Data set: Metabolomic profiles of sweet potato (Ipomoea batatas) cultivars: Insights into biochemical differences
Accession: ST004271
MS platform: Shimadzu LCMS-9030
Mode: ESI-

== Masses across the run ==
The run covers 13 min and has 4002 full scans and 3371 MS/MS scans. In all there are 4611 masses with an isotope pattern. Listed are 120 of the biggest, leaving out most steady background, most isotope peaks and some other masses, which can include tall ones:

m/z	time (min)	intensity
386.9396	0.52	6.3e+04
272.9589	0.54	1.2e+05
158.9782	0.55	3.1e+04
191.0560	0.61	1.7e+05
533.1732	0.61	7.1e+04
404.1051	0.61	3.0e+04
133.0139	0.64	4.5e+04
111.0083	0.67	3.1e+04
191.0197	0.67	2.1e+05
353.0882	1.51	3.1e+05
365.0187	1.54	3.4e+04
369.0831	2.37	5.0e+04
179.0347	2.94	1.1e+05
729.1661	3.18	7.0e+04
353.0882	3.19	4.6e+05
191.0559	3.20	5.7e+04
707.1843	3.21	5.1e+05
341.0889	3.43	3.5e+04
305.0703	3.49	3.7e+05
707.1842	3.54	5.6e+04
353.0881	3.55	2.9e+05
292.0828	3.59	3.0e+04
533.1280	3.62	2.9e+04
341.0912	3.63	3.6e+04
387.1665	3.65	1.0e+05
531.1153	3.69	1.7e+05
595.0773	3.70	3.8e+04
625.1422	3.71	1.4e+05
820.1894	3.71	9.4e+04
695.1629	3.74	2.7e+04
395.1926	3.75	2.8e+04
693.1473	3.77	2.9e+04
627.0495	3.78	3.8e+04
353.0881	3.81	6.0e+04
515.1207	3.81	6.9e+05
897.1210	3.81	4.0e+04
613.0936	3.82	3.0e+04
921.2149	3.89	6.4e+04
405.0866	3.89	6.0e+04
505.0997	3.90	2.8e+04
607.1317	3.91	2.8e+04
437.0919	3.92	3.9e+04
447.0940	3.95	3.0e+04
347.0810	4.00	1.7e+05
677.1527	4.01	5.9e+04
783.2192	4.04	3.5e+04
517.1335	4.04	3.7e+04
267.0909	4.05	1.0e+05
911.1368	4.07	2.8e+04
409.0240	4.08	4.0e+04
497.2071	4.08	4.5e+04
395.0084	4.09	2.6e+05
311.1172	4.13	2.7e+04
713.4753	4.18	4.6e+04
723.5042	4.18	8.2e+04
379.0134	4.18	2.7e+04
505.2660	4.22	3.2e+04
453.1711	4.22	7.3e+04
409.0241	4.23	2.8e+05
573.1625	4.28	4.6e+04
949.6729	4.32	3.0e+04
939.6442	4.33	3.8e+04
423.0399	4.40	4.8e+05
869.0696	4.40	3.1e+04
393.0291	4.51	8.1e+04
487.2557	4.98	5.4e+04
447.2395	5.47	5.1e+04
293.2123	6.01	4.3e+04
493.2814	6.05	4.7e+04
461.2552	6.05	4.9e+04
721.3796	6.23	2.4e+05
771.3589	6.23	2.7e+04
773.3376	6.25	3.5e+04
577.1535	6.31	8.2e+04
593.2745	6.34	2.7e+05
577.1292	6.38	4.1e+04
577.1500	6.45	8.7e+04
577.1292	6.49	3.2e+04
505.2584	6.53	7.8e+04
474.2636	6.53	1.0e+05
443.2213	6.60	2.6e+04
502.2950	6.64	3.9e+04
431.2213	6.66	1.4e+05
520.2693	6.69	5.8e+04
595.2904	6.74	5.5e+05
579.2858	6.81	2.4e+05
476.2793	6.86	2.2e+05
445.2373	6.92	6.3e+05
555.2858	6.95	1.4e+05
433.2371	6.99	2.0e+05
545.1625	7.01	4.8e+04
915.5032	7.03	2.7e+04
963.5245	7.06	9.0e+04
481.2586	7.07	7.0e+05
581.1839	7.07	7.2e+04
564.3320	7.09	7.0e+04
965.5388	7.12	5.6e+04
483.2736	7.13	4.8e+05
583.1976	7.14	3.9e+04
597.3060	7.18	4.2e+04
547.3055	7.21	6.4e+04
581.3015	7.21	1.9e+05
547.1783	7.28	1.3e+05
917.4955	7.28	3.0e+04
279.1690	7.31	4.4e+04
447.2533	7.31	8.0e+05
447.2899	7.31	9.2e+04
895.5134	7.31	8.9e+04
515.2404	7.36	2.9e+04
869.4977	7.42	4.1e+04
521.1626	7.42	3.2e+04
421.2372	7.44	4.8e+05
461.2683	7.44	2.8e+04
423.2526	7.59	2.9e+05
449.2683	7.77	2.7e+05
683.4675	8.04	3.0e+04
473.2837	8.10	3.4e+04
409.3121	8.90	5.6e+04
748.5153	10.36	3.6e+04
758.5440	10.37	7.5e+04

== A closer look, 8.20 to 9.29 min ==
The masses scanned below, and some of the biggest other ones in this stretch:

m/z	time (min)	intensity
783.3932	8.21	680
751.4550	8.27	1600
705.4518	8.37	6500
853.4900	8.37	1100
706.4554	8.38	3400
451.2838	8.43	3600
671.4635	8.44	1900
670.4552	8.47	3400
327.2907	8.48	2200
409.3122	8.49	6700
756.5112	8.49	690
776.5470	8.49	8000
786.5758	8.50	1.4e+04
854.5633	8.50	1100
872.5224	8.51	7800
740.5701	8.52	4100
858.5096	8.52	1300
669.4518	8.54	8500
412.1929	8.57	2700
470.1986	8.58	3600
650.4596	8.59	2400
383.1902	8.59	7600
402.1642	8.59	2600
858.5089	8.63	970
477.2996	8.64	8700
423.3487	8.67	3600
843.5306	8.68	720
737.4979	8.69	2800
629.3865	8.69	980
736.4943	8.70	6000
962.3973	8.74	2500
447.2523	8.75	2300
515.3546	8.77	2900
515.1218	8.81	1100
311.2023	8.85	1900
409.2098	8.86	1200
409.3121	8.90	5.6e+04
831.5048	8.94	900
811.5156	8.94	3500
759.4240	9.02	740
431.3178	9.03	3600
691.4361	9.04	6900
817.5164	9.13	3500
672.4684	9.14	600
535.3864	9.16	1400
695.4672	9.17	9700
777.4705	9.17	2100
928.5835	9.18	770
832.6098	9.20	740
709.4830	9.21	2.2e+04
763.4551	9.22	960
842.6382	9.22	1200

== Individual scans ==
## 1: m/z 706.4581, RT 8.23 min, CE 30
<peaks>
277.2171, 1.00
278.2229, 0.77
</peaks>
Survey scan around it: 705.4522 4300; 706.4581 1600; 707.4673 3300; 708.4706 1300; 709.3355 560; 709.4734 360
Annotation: Ion formula probably C40H66O8P-. The selected precursor is its M+1 isotope peak. Estimated probability 0.73.

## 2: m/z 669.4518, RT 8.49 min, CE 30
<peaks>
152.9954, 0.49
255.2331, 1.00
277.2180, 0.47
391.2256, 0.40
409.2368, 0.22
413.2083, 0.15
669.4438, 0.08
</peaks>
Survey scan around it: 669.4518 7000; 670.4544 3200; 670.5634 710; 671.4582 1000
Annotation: The fragments point to phosphatidic acid: PA 16:0_18:3, C37H67O8P, [M-H]-. Chain lengths come from the fragments; sn-positions and double-bond positions are open.
Annotated peaks: 669.4438 C37H66O8P- precursor | 413.2083 C21H34O6P- | 409.2368 C19H38O7P- | 391.2256 C19H36O6P- | 277.2180 C18H29O2- | 255.2331 C16H31O2- | 152.9954 C3H6O5P-

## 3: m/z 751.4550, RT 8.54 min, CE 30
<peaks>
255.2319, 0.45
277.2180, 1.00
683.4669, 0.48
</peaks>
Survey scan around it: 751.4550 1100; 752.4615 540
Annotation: Ion formula probably C39H69NaO10P-. This ion alone may not settle the call. Estimated probability 0.76.
Annotated peaks: 683.4669 C38H68O8P- (loss of CHNaO2) | 277.2180 C18H29O2- | 255.2319 C16H31O2-

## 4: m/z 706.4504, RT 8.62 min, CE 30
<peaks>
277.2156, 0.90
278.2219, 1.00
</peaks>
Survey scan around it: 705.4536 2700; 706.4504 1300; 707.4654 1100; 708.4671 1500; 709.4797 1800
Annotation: Ion formula probably C40H66O8P-. The selected precursor is its M+1 isotope peak.

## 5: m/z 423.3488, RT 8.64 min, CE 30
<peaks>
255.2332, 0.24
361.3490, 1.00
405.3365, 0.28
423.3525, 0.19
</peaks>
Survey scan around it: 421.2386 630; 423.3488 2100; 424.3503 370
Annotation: Composition C26H47O4-; not identified further. Estimated probability 0.98.
Annotated peaks: 423.3525 C26H47O4- precursor | 405.3365 C26H45O3- (loss of H2O) | 361.3490 C25H45O- (loss of CH2O3) | 255.2332 C16H31O2- (loss of C10H16O2)

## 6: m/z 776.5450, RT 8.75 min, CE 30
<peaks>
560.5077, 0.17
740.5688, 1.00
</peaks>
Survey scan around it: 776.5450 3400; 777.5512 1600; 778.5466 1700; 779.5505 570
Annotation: A weak lead: HexCer 36:2;O3, C42H79NO9, [M+Cl]-. Estimated probability 0.57.
Annotated peaks: 740.5688 C42H78NO9- (loss of HCl) | 560.5077 C38H69Cl-•

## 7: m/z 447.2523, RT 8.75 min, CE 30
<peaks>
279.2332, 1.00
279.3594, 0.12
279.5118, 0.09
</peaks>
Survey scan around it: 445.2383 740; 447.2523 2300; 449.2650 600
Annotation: Ion formula probably C22H40O7P-. A better scan would help confirm this. Estimated probability 0.79.
Chance of each structure for C22H41O7P [M-H]-: CCCCCC=CCC=CCCCCCCCC(=O)OCC(O)COP(=O)(O)OC, p=0.30 | something else, p=0.70
Annotated peaks: 279.2332 C18H31O2- (loss of C4H9O5P)

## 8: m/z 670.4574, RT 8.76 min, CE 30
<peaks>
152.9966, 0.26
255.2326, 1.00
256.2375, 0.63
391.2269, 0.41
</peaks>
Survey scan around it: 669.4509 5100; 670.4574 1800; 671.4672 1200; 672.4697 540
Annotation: Ion formula probably C37H66O8P-. The selected precursor is its M+1 isotope peak. Estimated probability 0.52.

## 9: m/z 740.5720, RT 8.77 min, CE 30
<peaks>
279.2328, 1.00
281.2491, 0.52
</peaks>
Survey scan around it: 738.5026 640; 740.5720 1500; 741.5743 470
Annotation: Elutes with scan 6, and together they fit one molecule, C42H79NO9, as [M+Cl]- there and [M-H]- here. That would make the ion C42H78NO9-.
Annotated peaks: 281.2491 C18H33O2- | 279.2328 C18H31O2-

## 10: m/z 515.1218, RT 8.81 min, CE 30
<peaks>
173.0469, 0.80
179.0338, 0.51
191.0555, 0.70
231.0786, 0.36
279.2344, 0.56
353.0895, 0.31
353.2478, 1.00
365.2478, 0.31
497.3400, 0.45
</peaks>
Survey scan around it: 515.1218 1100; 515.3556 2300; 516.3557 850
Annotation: C25H23O12-; most likely C25H24O12 as [M-H]-. No structure assigned. The spectrum may be mixed.

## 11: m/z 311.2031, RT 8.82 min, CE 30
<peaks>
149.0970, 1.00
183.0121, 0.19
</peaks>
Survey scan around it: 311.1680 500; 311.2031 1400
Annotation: C21H27O2-; most likely C21H28O2 as [M-H]-. No structure assigned. Estimated probability 0.78.
Chance of each structure for C21H28O2 [M-H]-: 2-[(3,5-diethyl-2-hydroxyphenyl)methyl]-4,6-diethylphenol, CCc1cc(CC)c(O)c(Cc2cc(CC)cc(CC)c2O)c1, p=0.10 | Cc1cc(Cc2cc(C)c(C(C)C)cc2O)c(O)cc1C(C)C, p=0.07 | 2-tert-butyl-6-[(3-tert-butyl-2-hydroxyphenyl)methyl]phenol, CC(C)(C)c1cccc(Cc2cccc(C(C)(C)C)c2O)c1O, p=0.06 | 4-tert-butyl-2-[(5-tert-butyl-2-hydroxyphenyl)methyl]phenol, CC(C)(C)c1ccc(O)c(Cc2cc(C(C)(C)C)ccc2O)c1, p=0.06 | something else, p=0.71
Annotated peaks: 149.0970 C10H13O- (loss of C11H14O)

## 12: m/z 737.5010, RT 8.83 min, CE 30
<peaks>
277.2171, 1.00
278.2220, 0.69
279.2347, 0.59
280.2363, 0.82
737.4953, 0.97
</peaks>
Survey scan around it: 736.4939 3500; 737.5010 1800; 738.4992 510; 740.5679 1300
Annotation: Ion formula probably C41H71NO8P-. The selected precursor is its M+1 isotope peak.

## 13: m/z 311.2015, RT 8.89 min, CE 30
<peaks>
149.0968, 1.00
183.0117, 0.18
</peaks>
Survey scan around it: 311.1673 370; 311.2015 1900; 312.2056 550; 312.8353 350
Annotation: C21H27O2-; most likely C21H28O2 as [M-H]-. No structure assigned. Estimated probability 0.87. Class: Benzene and substituted derivatives.
Annotated peaks: 149.0968 C10H13O- (loss of C11H14O)

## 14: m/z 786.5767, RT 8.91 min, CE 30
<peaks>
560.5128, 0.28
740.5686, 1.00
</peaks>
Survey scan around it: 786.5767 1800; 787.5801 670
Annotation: Elutes with scan 6, and the two masses fit one molecule, C42H79NO9, as [M+Cl]- there and [M+HCOO]- here. So this ion is probably C43H80NO11-.
Annotated peaks: 740.5686 C42H78NO9- (loss of CH2O2)

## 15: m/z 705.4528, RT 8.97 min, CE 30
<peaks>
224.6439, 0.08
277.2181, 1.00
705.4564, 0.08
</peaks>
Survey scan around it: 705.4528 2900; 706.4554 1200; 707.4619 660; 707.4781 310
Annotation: Tentatively CCC=CCC=CCC=CCCCCCCCC(=O)OCC(COP(=O)(O)OC)OC(=O)CCCCCCCC=CCC=CCC=CCC or a related isomer (C40H67O8P, [M-H]-). A better scan would help confirm this. Estimated probability 0.70.
Chance of each structure for C40H67O8P [M-H]-: CCC=CCC=CCC=CCCCCCCCC(=O)OCC(COP(=O)(O)OC)OC(=O)CCCCCCCC=CCC=CCC=CCC, p=0.18 | something else, p=0.82
Annotated peaks: 705.4564 C40H66O8P- precursor | 277.2181 C18H29O2-

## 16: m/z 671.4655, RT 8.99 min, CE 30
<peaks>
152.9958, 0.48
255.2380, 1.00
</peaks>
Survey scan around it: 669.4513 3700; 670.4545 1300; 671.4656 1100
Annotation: Composition C37H68O8P-; not identified further. A better scan would help confirm this. Much of the strong signal is not assigned to this ion.

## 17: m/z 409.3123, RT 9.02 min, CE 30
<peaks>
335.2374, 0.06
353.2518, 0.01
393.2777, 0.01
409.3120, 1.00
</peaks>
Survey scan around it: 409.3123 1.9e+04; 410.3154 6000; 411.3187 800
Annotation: Composition C28H41O2-; not identified further. Estimated probability 0.99.
Annotated peaks: 409.3120 C28H41O2- precursor | 393.2777 C27H37O2- (loss of CH4) | 335.2374 C24H31O- (loss of C4H10O)

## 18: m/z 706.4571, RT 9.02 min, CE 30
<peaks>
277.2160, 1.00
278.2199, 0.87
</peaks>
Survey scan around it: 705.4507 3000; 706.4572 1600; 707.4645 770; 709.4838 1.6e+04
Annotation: Tentatively CCC=CCC=CCC=CCCCCCCCC(=O)OCC(COP(=O)(O)OC)OC(=O)CCCCCCCC=CCC=CCC=CCC or a related isomer (C40H67O8P, [M-H]-). The selected precursor is its M+1 isotope peak. Estimated probability 0.69.

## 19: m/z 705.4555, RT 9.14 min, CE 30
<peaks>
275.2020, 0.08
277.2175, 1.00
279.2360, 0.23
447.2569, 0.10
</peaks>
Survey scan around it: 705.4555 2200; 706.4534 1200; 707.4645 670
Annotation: Ion formula probably C40H66O8P-. Estimated probability 0.60.
Chance of each structure for C40H67O8P [M-H]-: CCCCCC=CCC=CCC=CCCCCC(=O)OCC(COP(=O)(O)OC)OC(=O)CCCCC=CCC=CCC=CCCCCC (in silico), p=0.08 | something else, p=0.92
Annotated peaks: 277.2175 C18H29O2- | 275.2020 C18H27O2-

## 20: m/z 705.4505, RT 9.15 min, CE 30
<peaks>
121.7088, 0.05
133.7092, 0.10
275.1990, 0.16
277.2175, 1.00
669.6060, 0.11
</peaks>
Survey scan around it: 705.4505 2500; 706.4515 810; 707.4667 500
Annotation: Likely the lipid PA 35:3 (C38H69O8P, [M+Na-2H]-). This ion alone may not settle the call. Estimated probability 0.81.
Annotated peaks: 277.2175 C18H29O2- | 275.1990 C16H28NaO2-

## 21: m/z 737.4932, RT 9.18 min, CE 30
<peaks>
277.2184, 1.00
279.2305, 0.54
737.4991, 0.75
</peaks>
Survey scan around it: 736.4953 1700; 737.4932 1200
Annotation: A weak lead: PE 36:5, C41H72NO8P, [M-H]-. The selected precursor is its M+1 isotope peak. Estimated probability 0.57.

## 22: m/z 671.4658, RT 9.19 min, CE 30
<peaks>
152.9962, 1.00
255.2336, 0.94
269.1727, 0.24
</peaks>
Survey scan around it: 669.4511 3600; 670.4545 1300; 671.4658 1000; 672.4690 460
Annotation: C37H68O8P-; most likely C37H69O8P as [M-H]-. No structure assigned. Estimated probability 0.81. Class: Glycerophospholipids.
Annotated peaks: 255.2336 C16H31O2- | 152.9962 C3H6O5P-

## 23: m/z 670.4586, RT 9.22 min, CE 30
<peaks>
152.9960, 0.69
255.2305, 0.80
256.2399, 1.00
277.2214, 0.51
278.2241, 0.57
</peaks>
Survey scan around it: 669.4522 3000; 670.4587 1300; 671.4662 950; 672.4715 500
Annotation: A weak lead: PA 34:3, C37H67O8P, [M-H]-. The selected precursor is its M+1 isotope peak. Estimated probability 0.52.

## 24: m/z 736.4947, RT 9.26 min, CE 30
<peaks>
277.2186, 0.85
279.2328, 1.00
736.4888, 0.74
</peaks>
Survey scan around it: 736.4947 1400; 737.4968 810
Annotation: C41H71NO8P-; most likely C41H72NO8P as [M-H]-. No structure assigned. Estimated probability 1.00.
Annotated peaks: 736.4888 C41H71NO8P- precursor | 279.2328 C18H31O2-

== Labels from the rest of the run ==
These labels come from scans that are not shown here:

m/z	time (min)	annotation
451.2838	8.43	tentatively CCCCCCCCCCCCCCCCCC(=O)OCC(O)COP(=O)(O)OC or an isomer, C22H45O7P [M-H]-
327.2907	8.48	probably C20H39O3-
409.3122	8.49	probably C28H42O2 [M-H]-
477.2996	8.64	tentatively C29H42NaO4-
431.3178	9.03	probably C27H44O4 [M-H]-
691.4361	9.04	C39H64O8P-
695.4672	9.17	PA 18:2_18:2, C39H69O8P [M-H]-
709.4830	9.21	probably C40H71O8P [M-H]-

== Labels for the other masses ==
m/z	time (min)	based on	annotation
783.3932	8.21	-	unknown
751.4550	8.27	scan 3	tentatively C39H69NaO10P-
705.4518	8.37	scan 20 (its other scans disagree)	likely PA 35:3, C38H69O8P [M+Na-2H]-
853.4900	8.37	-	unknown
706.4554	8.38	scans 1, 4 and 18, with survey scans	probably an isotope peak of 705.4518
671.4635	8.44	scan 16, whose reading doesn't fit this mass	unknown
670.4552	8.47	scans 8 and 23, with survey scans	probably an isotope peak of 669.4518
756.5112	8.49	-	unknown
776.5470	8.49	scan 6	tentatively HexCer 36:2;O3, C42H79NO9 [M+Cl]-
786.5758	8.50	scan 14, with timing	probably [M+HCOO]- of the molecule that gives 776.5470 (tentatively HexCer 36:2;O3)
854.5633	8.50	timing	probably [M+CF3COO]- of the molecule that gives 776.5470 (tentatively HexCer 36:2;O3)
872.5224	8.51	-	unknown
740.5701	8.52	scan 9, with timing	probably [M-H]- of the molecule that gives 776.5470 (tentatively HexCer 36:2;O3)
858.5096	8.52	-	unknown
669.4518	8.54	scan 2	PA 16:0_18:3, C37H67O8P [M-H]-
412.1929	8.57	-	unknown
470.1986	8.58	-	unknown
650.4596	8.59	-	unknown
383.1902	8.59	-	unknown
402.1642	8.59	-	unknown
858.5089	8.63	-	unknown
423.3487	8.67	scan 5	C26H47O4-
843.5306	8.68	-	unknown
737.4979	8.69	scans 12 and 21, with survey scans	probably an isotope peak of 736.4943
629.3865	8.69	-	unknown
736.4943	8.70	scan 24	probably C41H72NO8P [M-H]-
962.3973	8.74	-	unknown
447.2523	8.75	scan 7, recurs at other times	tentatively C22H40O7P- (perhaps background, or a peak's tail)
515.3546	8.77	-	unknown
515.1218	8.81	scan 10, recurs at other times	probably C25H24O12 [M-H]- (the spectrum may be mixed) (perhaps background, or a peak's tail)
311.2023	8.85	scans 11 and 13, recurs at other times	probably C21H28O2 [M-H]- (perhaps background, or a peak's tail)
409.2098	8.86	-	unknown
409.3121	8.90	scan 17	C28H41O2-
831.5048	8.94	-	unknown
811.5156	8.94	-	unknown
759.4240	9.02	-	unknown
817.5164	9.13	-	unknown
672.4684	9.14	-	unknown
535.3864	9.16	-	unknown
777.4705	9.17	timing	probably [M-H+CH3COONa]- of the molecule that gives 695.4672 (PA 18:2_18:2)
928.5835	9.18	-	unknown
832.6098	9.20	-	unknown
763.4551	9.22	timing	probably [M-H+HCOONa]- of the molecule that gives 695.4672 (PA 18:2_18:2)
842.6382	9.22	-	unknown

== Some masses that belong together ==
- At 8.49 min, 4 masses probably come from one molecule, tentatively HexCer 36:2;O3 (C42H79NO9): 776.5470 [M+Cl]-, 740.5701 [M-H]-, 786.5758 [M+HCOO]- and 854.5633 [M+CF3COO]-.
- At 9.17 min, 3 masses probably come from one molecule, PA 18:2_18:2 (C39H69O8P): 695.4672 [M-H]-, 763.4551 [M-H+HCOONa]- and 777.4705 [M-H+CH3COONa]-.